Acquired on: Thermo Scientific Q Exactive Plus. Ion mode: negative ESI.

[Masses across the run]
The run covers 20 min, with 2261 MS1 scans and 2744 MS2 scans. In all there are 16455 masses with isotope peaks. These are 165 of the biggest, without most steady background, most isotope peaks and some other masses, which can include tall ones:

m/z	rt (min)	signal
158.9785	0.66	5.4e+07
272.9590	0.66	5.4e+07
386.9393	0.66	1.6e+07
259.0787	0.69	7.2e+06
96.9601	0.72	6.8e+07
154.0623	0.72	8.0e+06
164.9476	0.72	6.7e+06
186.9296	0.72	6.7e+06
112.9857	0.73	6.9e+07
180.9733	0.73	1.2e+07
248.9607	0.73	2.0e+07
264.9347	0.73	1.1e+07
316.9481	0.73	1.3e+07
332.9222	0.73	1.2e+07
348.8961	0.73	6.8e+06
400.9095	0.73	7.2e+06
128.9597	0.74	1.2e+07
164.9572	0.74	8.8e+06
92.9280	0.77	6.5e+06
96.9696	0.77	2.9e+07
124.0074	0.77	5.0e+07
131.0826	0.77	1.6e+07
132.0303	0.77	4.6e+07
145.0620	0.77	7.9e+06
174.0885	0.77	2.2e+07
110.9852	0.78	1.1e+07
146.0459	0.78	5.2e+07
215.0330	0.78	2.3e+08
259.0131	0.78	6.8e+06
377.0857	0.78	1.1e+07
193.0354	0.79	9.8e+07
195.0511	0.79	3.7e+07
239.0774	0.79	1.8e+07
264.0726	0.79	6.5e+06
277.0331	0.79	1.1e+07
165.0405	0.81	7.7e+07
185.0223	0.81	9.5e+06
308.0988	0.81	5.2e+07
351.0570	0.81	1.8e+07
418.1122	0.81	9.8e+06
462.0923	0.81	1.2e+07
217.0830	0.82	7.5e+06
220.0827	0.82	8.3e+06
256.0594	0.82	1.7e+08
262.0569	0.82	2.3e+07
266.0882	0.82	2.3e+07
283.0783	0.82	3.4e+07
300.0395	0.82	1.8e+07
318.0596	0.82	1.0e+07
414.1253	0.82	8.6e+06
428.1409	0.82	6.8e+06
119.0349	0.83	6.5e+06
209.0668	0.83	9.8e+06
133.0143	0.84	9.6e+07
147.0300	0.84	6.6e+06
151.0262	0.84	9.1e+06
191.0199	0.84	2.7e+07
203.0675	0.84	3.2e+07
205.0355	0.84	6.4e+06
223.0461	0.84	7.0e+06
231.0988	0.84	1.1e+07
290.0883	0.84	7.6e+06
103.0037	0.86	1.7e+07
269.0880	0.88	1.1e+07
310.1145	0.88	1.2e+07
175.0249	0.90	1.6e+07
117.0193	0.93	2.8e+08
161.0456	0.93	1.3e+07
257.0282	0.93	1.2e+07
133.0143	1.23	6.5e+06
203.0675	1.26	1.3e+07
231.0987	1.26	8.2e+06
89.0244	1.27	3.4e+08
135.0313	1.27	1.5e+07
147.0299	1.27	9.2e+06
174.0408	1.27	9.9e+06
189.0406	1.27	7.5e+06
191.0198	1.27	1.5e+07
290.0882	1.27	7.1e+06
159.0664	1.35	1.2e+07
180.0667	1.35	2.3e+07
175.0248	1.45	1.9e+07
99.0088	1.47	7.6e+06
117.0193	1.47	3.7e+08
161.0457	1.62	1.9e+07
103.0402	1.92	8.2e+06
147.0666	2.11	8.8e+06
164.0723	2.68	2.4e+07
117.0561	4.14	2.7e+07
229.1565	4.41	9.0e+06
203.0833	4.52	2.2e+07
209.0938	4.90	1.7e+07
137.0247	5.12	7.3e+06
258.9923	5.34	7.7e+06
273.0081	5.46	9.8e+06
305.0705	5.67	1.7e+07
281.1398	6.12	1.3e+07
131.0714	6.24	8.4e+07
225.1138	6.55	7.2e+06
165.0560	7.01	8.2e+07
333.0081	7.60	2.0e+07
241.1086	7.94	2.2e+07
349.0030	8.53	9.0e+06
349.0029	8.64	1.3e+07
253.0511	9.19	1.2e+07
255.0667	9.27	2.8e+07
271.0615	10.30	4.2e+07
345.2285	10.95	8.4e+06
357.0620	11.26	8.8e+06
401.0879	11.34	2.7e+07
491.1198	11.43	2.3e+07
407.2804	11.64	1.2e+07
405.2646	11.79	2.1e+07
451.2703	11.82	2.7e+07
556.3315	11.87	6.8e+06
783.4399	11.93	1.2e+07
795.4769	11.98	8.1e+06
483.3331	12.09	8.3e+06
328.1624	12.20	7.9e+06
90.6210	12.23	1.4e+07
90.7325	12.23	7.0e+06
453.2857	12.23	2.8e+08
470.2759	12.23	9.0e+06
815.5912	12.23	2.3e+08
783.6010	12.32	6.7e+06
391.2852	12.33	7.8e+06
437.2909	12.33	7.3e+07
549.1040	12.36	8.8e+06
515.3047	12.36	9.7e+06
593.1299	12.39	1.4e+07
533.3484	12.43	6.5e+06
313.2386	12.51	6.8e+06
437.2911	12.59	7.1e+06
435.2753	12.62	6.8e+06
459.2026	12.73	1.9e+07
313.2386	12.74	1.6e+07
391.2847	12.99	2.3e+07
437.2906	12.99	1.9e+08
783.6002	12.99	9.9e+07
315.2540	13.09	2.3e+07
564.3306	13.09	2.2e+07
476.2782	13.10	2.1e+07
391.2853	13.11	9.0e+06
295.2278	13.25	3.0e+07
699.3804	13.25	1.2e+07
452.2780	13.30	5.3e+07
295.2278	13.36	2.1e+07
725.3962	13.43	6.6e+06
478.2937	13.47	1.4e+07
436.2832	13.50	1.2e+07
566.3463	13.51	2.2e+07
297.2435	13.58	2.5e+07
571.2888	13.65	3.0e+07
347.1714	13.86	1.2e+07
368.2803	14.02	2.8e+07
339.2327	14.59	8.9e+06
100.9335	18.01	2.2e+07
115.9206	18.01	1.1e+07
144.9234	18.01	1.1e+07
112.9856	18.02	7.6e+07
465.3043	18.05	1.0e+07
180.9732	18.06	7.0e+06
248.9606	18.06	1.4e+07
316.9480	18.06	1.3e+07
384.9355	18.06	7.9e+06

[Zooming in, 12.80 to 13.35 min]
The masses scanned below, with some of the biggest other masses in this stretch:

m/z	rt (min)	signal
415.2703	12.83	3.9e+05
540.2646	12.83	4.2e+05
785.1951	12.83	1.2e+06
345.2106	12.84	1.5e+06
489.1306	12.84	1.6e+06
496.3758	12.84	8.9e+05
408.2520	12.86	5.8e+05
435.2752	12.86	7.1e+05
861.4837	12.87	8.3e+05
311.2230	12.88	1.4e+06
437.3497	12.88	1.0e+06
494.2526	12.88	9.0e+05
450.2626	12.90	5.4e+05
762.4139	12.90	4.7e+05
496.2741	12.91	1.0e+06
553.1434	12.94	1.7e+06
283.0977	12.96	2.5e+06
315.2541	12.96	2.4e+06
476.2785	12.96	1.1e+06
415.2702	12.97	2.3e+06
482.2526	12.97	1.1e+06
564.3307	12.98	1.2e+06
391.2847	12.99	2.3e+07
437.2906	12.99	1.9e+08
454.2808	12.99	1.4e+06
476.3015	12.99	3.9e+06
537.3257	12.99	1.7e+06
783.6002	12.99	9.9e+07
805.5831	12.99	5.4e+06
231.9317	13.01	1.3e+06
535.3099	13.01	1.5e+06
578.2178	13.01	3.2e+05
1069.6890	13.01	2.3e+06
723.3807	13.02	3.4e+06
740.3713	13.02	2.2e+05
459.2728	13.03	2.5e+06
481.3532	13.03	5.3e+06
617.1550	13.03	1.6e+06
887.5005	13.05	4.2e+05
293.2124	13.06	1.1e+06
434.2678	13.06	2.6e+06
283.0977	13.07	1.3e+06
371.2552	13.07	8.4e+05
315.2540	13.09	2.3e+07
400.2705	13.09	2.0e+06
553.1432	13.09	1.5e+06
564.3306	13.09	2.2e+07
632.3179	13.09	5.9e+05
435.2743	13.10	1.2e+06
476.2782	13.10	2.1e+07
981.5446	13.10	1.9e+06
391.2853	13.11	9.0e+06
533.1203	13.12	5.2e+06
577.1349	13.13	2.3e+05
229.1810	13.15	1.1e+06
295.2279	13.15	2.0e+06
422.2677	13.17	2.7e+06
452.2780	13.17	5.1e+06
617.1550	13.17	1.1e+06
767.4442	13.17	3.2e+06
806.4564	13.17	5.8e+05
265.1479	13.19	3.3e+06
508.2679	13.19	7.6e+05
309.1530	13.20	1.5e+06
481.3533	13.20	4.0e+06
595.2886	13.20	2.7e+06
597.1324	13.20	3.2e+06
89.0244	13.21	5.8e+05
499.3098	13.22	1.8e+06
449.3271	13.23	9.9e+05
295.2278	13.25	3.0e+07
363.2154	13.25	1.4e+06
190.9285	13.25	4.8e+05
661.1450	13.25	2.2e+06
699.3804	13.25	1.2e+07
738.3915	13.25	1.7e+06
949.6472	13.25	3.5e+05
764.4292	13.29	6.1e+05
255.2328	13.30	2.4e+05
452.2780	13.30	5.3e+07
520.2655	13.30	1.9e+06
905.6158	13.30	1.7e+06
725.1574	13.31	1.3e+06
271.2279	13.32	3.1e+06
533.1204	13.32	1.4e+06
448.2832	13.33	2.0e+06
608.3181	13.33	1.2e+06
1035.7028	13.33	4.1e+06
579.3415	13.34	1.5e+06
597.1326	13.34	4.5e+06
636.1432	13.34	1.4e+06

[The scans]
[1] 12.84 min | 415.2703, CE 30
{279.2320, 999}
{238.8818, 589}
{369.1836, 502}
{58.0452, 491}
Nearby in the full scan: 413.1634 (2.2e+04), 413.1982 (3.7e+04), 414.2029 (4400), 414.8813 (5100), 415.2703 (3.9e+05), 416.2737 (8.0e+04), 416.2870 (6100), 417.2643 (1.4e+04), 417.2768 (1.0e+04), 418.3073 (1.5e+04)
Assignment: Composition C22H39O7-; not identified further.

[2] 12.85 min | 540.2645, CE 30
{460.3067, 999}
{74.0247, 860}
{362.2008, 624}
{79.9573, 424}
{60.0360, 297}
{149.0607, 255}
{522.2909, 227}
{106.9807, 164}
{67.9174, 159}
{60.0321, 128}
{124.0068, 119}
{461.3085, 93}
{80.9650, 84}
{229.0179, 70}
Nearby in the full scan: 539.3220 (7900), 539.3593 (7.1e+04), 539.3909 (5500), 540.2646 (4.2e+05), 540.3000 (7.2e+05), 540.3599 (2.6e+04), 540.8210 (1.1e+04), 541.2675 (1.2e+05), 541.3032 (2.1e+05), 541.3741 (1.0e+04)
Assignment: Ion C27H42NO8S-, likely [M-H]- of C27H43NO8S; structure open. Class: Carboxylic acids and derivatives.
Annotated peaks: 74.0247: C2H4NO2- | 80.9650: HO3S- | 106.9807: C2H3O3S- | 124.0068: C2H6NO3S- | 149.0607: C9H9O2- | 229.0179: C9H9O5S- | 362.2008: C17H32NO5S- | 460.3067: C27H42NO5- (SO3 lost)

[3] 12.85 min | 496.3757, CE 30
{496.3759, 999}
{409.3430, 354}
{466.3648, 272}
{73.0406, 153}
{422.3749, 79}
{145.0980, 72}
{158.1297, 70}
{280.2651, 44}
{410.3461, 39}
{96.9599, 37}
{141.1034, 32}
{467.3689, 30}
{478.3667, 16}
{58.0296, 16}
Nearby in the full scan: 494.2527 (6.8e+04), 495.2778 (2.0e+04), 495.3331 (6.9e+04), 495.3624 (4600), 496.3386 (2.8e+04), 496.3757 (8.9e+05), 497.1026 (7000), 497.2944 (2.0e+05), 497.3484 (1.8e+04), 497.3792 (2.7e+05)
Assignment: Best ion formula, uncertain: C27H50N3O5-.
Annotated peaks: 58.0296: C2H4NO- | 73.0406: C2H5N2O- | 141.1034: C7H13N2O- | 145.0980: C6H13N2O2- | 158.1297: C7H16N3O- | 280.2651: C18H34NO- | 409.3430: C24H45N2O3- (C3H5NO2 lost) | 422.3749: C25H48N3O2- (C2H2O3 lost) | 466.3648: C26H48N3O4- (CH2O lost) | 478.3667: C27H48N3O4- (H2O lost) | 496.3759: precursor

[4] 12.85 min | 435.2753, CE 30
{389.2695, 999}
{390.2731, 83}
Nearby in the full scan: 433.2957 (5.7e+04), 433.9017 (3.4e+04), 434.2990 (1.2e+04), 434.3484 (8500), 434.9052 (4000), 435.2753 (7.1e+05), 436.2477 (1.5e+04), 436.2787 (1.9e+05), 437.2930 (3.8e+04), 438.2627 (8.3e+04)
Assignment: Composition C25H39O6-; not identified further. Class: Steroids and steroid derivatives.
Annotated peaks: 389.2695: C24H37O4- (CH2O2 lost)

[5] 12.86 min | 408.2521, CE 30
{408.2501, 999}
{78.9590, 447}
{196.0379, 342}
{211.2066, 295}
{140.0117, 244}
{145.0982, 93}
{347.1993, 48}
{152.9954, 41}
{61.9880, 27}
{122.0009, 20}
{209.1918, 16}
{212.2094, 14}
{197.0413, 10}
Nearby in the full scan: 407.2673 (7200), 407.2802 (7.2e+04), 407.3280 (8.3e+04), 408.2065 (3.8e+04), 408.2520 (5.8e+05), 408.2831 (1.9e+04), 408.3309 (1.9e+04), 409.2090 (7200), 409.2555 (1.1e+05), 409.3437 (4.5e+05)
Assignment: Composition C19H39NO6P-; not identified further. Class: Glycerophospholipids.
Annotated peaks: 78.9590: O3P- | 122.0009: C2H5NO3P- | 140.0117: C2H7NO4P- | 152.9954: C3H6O5P- | 196.0379: C5H11NO5P- | 211.2066: C14H27O- | 347.1993: C17H32O5P- (C2H7NO lost) | 408.2501: precursor

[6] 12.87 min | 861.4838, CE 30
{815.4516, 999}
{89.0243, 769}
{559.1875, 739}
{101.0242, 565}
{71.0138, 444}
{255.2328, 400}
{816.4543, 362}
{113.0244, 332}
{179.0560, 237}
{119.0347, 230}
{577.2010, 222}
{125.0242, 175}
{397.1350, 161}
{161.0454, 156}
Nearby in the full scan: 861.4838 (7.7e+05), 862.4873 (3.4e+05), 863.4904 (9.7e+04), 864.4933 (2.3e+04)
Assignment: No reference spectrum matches. No formula scored well.

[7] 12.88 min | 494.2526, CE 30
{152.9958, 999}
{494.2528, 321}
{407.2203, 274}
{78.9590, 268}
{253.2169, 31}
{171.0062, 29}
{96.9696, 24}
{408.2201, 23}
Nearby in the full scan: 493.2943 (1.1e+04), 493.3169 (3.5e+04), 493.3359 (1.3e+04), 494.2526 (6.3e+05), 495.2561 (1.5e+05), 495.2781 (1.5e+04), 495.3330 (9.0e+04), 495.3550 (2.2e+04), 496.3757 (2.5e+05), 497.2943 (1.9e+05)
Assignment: [M-H]- of LPS 16:1, C22H42NO9P.
Annotated peaks: 78.9590: O3P- | 152.9958: C3H6O5P- | 407.2203: C19H36O7P- (C3H5NO2 lost) | 494.2528: precursor

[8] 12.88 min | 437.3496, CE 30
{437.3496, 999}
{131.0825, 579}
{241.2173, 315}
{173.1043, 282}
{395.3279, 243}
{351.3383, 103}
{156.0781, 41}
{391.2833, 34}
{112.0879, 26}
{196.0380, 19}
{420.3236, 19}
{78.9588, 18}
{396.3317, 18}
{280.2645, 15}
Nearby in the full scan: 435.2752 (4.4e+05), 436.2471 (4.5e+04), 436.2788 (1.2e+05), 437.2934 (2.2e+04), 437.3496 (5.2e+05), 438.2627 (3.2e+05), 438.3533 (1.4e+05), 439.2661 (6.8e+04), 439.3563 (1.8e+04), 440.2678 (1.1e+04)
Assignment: Probably FA 18:1 amide of arginine, C24H46N4O3, as [M-H]-.
Annotated peaks: 112.0879: C5H10N3- | 131.0825: C5H11N2O2- | 156.0781: C6H10N3O2- | 173.1043: C6H13N4O2- | 241.2173: C15H29O2- | 351.3383: C22H43N2O- (C2H2N2O2 lost) | 395.3279: C23H43N2O3- (CH2N2 lost) | 437.3496: precursor

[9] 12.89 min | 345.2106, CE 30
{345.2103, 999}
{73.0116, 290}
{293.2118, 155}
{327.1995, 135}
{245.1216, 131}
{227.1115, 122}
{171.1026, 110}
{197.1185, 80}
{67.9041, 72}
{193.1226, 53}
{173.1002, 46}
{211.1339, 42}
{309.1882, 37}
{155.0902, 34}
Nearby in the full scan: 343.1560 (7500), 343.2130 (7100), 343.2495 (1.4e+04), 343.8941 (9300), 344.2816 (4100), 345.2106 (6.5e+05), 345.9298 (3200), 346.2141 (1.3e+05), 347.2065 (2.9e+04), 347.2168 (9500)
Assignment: Ion C18H33O4S-, likely [M-H]- of C18H34O4S; structure open. Class: Fatty Acyls.
Annotated peaks: 73.0116: C3H5S- | 155.0902: C9H15S- | 171.1026: C9H15O3- | 173.1002: C9H17OS- | 193.1226: C12H17O2- | 197.1185: C11H17O3- | 211.1339: C12H19O3- | 227.1115: C12H19O2S- | 245.1216: C12H21O3S- | 293.2118: C18H29O3- | 309.1882: C18H29O2S- (2 H2O lost) | 327.1995: C18H31O3S- (H2O lost) | 345.2103: precursor

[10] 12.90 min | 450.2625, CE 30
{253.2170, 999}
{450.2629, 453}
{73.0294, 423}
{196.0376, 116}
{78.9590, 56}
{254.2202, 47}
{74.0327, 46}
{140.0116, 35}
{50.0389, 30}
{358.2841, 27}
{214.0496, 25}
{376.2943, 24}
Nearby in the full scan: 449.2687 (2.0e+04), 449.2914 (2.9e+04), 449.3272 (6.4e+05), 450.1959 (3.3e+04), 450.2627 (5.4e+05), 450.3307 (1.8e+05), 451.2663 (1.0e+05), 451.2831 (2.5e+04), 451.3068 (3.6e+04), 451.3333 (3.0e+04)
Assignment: Lipid: LPE 16:1 (C21H42NO7P, [M-H]-). The chain is known only by its carbons and double bonds.
Annotated peaks: 73.0294: C3H5O2- | 78.9590: O3P- | 196.0376: C5H11NO5P- | 253.2170: C16H29O2- | 450.2629: precursor

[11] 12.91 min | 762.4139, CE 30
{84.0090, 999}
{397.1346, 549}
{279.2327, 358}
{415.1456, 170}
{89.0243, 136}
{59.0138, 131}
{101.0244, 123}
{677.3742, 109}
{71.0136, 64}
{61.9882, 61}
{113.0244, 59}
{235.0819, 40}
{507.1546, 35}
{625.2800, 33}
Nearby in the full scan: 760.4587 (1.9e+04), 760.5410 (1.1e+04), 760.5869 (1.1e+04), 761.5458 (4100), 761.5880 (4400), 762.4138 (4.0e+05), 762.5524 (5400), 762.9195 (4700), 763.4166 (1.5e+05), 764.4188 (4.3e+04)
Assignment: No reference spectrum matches. No formula scored well.

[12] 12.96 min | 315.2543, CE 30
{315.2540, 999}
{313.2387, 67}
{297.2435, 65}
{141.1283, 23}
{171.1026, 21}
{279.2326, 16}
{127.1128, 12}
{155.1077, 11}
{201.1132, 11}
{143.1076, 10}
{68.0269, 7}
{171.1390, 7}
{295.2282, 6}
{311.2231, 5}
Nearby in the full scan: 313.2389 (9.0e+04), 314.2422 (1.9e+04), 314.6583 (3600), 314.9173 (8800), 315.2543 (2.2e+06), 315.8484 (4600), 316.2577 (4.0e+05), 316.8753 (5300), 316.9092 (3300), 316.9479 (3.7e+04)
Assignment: [M-H]- of 9,10-Dihydroxystearic acid (C18H36O4); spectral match. CCCCCCCCC(O)C(O)CCCCCCCC(=O)O In shorthand, FA 18:0;O2. Chain, branch and double-bond positions are not determined. Belongs to Lipids and lipid-like molecules / Fatty Acyls.
Annotated peaks: 127.1128: C8H15O- | 141.1283: C9H17O- | 155.1077: C9H15O2- | 171.1026: C9H15O3- | 171.1390: C10H19O2- | 201.1132: C10H17O4- | 279.2326: C18H31O2- (2 H2O lost) | 297.2435: C18H33O3- (H2O lost) | 315.2540: precursor

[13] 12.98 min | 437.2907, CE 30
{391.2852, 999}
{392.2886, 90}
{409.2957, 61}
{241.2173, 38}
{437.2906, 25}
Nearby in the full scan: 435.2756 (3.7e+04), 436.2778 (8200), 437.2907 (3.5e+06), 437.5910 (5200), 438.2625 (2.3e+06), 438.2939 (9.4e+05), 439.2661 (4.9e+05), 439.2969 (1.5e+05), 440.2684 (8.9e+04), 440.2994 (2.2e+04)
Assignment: Composition C25H41O6-; not identified further.
Annotated peaks: 391.2852: C24H39O4- (CH2O2 lost) | 409.2957: C24H41O5- (CO lost) | 437.2906: precursor

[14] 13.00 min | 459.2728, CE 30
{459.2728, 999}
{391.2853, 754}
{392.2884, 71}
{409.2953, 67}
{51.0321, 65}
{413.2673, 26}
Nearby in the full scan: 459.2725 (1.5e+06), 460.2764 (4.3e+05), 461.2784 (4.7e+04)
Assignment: Composition C25H40NaO6-; not identified further. This ion alone may not settle the call.

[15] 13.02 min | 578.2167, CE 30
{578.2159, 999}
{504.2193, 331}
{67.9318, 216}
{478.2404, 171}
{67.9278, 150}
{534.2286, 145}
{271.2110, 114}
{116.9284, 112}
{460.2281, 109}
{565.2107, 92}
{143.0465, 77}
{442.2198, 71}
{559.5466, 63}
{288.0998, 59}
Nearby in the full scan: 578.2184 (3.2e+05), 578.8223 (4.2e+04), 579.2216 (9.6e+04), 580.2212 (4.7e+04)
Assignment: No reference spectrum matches. No formula scored well. Neutral losses: CO2 to 534.2286.

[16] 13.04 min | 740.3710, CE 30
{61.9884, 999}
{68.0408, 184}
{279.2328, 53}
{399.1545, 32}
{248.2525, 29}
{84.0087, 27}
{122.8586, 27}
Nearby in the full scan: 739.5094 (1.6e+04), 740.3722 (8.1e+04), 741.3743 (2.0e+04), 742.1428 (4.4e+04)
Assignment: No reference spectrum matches. Candidate ion formulas, none certain: C37H60NO10P2- 0.27.

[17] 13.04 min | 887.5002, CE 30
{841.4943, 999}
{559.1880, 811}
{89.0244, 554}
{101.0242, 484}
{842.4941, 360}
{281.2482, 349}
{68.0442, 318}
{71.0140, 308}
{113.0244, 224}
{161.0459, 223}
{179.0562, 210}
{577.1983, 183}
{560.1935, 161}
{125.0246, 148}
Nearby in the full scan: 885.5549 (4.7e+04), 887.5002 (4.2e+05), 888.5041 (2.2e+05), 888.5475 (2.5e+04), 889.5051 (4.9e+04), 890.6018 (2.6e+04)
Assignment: Best ion formula, uncertain: C45H75O17-.
Annotated peaks: 71.0140: C3H3O2- | 89.0244: C3H5O3- | 101.0242: C4H5O3- | 113.0244: C5H5O3- | 125.0246: C6H5O3- | 161.0459: C6H9O5- | 179.0562: C6H11O6- | 281.2482: C18H33O2- | 559.1880: C21H35O17- | 841.4943: C44H73O15- (CH2O2 lost)

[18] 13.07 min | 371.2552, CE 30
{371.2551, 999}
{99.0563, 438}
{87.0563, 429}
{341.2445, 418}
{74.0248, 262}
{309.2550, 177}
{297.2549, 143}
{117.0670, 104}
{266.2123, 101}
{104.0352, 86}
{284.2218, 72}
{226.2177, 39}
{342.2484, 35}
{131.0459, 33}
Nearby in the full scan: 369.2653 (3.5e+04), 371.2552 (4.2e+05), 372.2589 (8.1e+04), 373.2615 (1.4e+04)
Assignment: [M-H]- of C19H36N2O5; a weak lead is CCCCCCCCCCCCCC(=O)NCC(=O)NC(CO)C(=O)O or something close to it. Class: Carboxylic acids and derivatives.
Annotated peaks: 74.0248: C2H4NO2- | 87.0563: C3H7N2O- | 99.0563: C4H7N2O- | 104.0352: C3H6NO3- | 117.0670: C4H9N2O2- | 131.0459: C4H7N2O3- | 226.2177: C14H28NO- | 266.2123: C16H28NO2- | 284.2218: C16H30NO3- (C3H5NO2 lost) | 297.2549: C17H33N2O2- (C2H2O3 lost) | 309.2550: C18H33N2O2- (CH2O3 lost) | 341.2445: C18H33N2O4- (CH2O lost) | 371.2551: precursor

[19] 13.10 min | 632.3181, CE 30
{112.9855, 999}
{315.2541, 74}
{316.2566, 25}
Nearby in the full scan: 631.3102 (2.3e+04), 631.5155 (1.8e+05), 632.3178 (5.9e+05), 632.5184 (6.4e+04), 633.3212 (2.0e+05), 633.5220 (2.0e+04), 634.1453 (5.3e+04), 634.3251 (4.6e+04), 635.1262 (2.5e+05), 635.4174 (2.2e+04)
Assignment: Best ion formula, uncertain: C28H52NNaO11P-. This ion alone may not settle the call.
Annotated peaks: 112.9855: C2H2NaO4- | 315.2541: C18H35O4-

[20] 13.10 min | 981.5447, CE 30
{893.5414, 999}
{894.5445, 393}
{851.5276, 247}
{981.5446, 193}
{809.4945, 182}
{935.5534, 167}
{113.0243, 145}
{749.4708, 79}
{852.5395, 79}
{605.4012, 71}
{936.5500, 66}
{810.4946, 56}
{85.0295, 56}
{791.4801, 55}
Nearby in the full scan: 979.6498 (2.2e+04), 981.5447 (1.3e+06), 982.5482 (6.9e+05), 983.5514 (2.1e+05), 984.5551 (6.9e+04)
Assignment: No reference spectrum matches. No formula scored well.

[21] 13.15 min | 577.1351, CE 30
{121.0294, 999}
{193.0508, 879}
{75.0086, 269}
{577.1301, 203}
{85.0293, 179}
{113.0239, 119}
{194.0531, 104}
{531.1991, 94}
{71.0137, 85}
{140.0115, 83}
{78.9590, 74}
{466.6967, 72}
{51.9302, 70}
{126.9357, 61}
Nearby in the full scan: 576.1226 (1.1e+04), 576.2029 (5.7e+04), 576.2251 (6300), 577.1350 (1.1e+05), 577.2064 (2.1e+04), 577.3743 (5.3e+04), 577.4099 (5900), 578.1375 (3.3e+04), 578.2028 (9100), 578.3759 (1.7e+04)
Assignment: Best ion formula, uncertain: C30H25O12-.
Annotated peaks: 71.0137: C3H3O2- | 75.0086: C2H3O3- | 85.0293: C4H5O2- | 113.0239: C5H5O3- | 121.0294: C7H5O2- | 193.0508: C10H9O4- | 577.1301: precursor
Ranked candidates for C30H26O12 [M-H]-: CCOC(=O)c1ccc(C(=O)OCCOC(=O)c2ccc(C(=O)OCCOC(=O)c3ccc(C(=O)O)cc3)cc2)cc1, p=16% | other, p=84%

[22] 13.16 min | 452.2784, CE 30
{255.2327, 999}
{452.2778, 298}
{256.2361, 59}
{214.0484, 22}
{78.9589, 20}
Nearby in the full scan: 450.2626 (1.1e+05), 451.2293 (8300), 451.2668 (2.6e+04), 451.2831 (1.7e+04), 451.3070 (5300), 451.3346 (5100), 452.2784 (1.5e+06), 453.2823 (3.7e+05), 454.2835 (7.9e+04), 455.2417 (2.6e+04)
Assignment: Level 3: LPE 16:0 | C21H44NO7P | [M-H]-. The spectrum gives chain length, not branching or attachment site.
Annotated peaks: 255.2327: C16H31O2- | 452.2778: precursor

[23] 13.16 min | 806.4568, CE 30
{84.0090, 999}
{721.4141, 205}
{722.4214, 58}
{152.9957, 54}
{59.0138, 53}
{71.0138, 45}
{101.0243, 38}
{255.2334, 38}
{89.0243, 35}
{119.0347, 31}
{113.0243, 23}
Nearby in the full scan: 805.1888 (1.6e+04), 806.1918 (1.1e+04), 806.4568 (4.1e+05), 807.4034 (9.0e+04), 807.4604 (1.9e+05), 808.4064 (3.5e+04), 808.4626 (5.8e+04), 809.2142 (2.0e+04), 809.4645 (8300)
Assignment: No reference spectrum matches. No formula scored well.

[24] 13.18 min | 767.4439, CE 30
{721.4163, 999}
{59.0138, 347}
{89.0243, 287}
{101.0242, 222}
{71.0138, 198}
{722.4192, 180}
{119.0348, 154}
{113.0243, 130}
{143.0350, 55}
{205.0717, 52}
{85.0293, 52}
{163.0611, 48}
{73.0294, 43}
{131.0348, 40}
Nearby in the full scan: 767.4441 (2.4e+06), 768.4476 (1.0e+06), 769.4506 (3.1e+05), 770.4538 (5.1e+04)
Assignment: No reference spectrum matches. No formula scored well.

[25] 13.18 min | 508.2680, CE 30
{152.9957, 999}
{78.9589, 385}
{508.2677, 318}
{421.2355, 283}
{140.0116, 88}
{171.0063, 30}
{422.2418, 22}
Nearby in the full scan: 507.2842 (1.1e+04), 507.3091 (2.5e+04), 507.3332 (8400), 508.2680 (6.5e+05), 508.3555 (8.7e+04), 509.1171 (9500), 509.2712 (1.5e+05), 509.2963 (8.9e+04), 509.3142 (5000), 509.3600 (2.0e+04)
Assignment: Probably LPS 17:1, C23H44NO9P, as [M-H]-.
Annotated peaks: 78.9589: O3P- | 140.0116: C2H7NO4P- | 152.9957: C3H6O5P- | 421.2355: C20H38O7P- (C3H5NO2 lost) | 508.2677: precursor

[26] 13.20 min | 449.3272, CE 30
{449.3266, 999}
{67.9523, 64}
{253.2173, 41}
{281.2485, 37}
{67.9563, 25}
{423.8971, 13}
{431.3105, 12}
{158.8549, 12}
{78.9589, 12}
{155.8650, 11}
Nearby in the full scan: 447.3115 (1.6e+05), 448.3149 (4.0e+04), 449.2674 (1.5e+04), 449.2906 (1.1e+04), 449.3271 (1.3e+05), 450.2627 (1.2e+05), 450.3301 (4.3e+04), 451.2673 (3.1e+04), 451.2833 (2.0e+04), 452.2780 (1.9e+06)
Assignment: Best ion formula, uncertain: C27H45O5-.

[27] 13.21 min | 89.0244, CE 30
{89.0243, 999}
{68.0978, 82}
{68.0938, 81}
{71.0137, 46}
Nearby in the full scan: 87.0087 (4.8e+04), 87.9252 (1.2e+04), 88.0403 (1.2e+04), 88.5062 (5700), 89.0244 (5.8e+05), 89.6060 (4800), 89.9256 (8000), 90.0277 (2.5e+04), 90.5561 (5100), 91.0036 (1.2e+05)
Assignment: Ion C3H5O3-, likely [M-H]- of C3H6O3; structure open.

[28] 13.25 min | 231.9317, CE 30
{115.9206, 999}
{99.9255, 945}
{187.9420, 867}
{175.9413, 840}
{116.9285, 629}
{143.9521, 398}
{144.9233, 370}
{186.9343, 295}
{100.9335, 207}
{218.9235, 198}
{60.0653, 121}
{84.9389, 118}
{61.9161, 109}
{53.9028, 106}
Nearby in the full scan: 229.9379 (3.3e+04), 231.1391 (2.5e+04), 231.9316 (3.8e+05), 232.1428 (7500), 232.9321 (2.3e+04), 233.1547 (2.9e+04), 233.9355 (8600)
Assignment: Likely inorganic or metal-containing ion.

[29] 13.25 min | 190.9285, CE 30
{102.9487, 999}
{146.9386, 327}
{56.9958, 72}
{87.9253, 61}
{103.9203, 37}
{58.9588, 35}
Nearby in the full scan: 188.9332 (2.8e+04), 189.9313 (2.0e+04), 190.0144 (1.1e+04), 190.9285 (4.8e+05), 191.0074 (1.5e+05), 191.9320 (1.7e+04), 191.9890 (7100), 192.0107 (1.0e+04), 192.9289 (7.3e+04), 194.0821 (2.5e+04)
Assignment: Likely inorganic or metal-containing ion.

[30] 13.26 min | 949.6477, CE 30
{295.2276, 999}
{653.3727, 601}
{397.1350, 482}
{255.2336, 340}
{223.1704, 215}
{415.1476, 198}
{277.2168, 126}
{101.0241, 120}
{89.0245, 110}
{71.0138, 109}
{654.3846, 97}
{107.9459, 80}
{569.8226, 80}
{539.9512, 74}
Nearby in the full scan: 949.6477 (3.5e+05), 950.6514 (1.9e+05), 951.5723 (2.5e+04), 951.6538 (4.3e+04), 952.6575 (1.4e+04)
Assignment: Best ion formula, uncertain: C50H93O16-.
Annotated peaks: 71.0138: C3H3O2- | 89.0245: C3H5O3- | 101.0241: C4H5O3- | 223.1704: C14H23O2- | 255.2336: C16H31O2- | 277.2168: C18H29O2- | 295.2276: C18H31O3- | 397.1350: C15H25O12- | 653.3727: C31H57O14-

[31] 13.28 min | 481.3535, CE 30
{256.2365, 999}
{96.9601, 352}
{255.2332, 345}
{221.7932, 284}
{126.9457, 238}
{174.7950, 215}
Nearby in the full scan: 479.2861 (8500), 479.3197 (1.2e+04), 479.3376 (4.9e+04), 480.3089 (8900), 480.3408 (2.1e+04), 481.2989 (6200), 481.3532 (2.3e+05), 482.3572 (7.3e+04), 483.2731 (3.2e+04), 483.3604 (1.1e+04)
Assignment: Best ion formula, uncertain: C28H49O6-. A better scan would help confirm this. Some main peaks are unassigned, so the spectrum may be mixed.

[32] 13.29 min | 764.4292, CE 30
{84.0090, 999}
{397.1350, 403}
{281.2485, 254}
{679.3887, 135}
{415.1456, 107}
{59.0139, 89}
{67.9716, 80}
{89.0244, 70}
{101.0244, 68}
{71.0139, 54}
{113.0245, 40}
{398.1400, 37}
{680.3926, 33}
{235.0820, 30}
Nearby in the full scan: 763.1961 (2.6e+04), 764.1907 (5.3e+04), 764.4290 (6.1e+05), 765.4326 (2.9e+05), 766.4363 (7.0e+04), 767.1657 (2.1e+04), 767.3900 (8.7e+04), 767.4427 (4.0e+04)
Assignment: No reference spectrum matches. No formula scored well.

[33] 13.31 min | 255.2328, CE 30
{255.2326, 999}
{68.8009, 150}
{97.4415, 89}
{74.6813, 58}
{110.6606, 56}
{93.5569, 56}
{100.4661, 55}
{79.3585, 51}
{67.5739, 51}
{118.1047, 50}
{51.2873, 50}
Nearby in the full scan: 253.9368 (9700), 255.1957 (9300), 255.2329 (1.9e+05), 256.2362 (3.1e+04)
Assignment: Best ion formula, uncertain: C16H31O2-. A better scan would help confirm this.

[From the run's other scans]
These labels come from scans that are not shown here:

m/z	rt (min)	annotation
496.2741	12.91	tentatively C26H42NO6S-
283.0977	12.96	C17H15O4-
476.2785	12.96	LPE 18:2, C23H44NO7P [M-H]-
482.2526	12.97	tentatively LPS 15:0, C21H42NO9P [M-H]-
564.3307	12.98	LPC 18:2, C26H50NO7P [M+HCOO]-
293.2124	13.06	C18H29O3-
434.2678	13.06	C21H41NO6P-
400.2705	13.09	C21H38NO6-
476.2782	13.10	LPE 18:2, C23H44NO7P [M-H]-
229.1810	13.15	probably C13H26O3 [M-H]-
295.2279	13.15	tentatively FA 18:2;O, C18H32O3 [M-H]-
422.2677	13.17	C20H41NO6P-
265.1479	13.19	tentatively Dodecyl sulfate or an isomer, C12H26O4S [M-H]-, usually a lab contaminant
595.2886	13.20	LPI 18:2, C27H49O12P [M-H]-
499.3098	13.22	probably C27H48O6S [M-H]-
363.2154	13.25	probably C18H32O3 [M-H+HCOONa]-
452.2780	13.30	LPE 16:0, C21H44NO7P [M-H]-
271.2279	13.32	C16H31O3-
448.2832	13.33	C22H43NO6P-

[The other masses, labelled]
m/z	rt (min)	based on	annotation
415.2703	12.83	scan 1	probably C22H39O7-
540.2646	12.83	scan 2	probably C27H43NO8S [M-H]-
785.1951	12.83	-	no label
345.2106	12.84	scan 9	probably C18H34O4S [M-H]-
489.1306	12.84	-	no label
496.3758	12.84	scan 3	tentatively C27H50N3O5-
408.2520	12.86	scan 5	C19H39NO6P-
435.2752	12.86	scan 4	C25H39O6-
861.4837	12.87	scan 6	no label
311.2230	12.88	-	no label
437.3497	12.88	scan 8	likely FA 18:1 amide of arginine, C24H46N4O3 [M-H]-
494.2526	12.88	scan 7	LPS 16:1, C22H42NO9P [M-H]-
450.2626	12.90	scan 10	LPE 16:1, C21H42NO7P [M-H]-
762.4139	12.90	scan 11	no label
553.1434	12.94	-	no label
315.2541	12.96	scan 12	putatively 9,10-Dihydroxystearic acid or an isomer, C18H36O4 [M-H]-
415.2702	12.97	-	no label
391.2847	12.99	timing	probably [M-H]- of the molecule that gives 437.2906 (C24H40O4)
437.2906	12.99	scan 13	C25H41O6-, which with 391.2847 and 454.2808 fits [M+HCOO]- of C24H40O4
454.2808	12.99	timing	probably [M+NO3]- of the molecule that gives 437.2906 (C24H40O4)
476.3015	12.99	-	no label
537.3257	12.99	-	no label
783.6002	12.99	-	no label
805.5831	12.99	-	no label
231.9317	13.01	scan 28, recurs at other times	probably an inorganic or metal-containing ion (perhaps background, or a peak's tail)
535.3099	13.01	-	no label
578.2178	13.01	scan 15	no label
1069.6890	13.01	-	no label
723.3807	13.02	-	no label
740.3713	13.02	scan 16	no label
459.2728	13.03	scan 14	probably C25H40NaO6-
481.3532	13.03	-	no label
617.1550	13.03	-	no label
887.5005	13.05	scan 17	tentatively C45H75O17-
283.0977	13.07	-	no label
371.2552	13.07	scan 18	tentatively CCCCCCCCCCCCCC(=O)NCC(=O)NC(CO)C(=O)O or an isomer, C19H36N2O5 [M-H]-
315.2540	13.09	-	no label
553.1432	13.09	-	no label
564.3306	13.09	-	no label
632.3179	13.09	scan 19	tentatively C28H52NNaO11P-
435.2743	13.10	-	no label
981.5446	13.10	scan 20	no label
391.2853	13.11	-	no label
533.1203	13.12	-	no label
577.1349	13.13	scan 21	tentatively C30H25O12-
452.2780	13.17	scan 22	LPE 16:0, C21H44NO7P [M-H]-
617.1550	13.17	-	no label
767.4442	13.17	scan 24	no label
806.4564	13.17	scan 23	no label
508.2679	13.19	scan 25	likely LPS 17:1, C23H44NO9P [M-H]-
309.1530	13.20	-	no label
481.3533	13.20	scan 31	tentatively C28H49O6- (the spectrum may be mixed)
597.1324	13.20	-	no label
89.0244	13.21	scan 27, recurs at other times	probably C3H6O3 [M-H]- (perhaps background, or a peak's tail)
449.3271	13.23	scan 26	tentatively C27H45O5-
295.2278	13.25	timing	probably [M-H]- of the molecule that gives 363.2154 (C18H32O3)
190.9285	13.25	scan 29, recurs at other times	probably an inorganic or metal-containing ion (perhaps background, or a peak's tail)
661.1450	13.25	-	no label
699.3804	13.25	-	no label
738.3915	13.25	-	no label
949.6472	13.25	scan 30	tentatively C50H93O16-
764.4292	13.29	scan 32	no label
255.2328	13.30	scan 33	tentatively C16H31O2-
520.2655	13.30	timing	probably [M-H+HCOONa]- of the molecule that gives 452.2780 (LPE 16:0)
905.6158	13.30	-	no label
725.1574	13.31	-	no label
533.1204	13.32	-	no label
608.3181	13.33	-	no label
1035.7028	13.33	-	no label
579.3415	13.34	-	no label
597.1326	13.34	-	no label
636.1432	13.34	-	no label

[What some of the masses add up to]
- At 12.99 min, 3 masses probably come from one molecule, C24H40O4: 437.2906 [M+HCOO]-, 391.2847 [M-H]- and 454.2808 [M+NO3]-.
- At 13.25 min, 2 masses probably come from one molecule, C18H32O3: 363.2154 [M-H+HCOONa]- and 295.2278 [M-H]-.
- At 13.30 min, 2 masses probably come from one molecule, LPE 16:0 (C21H44NO7P): 452.2780 [M-H]- and 520.2655 [M-H+HCOONa]-.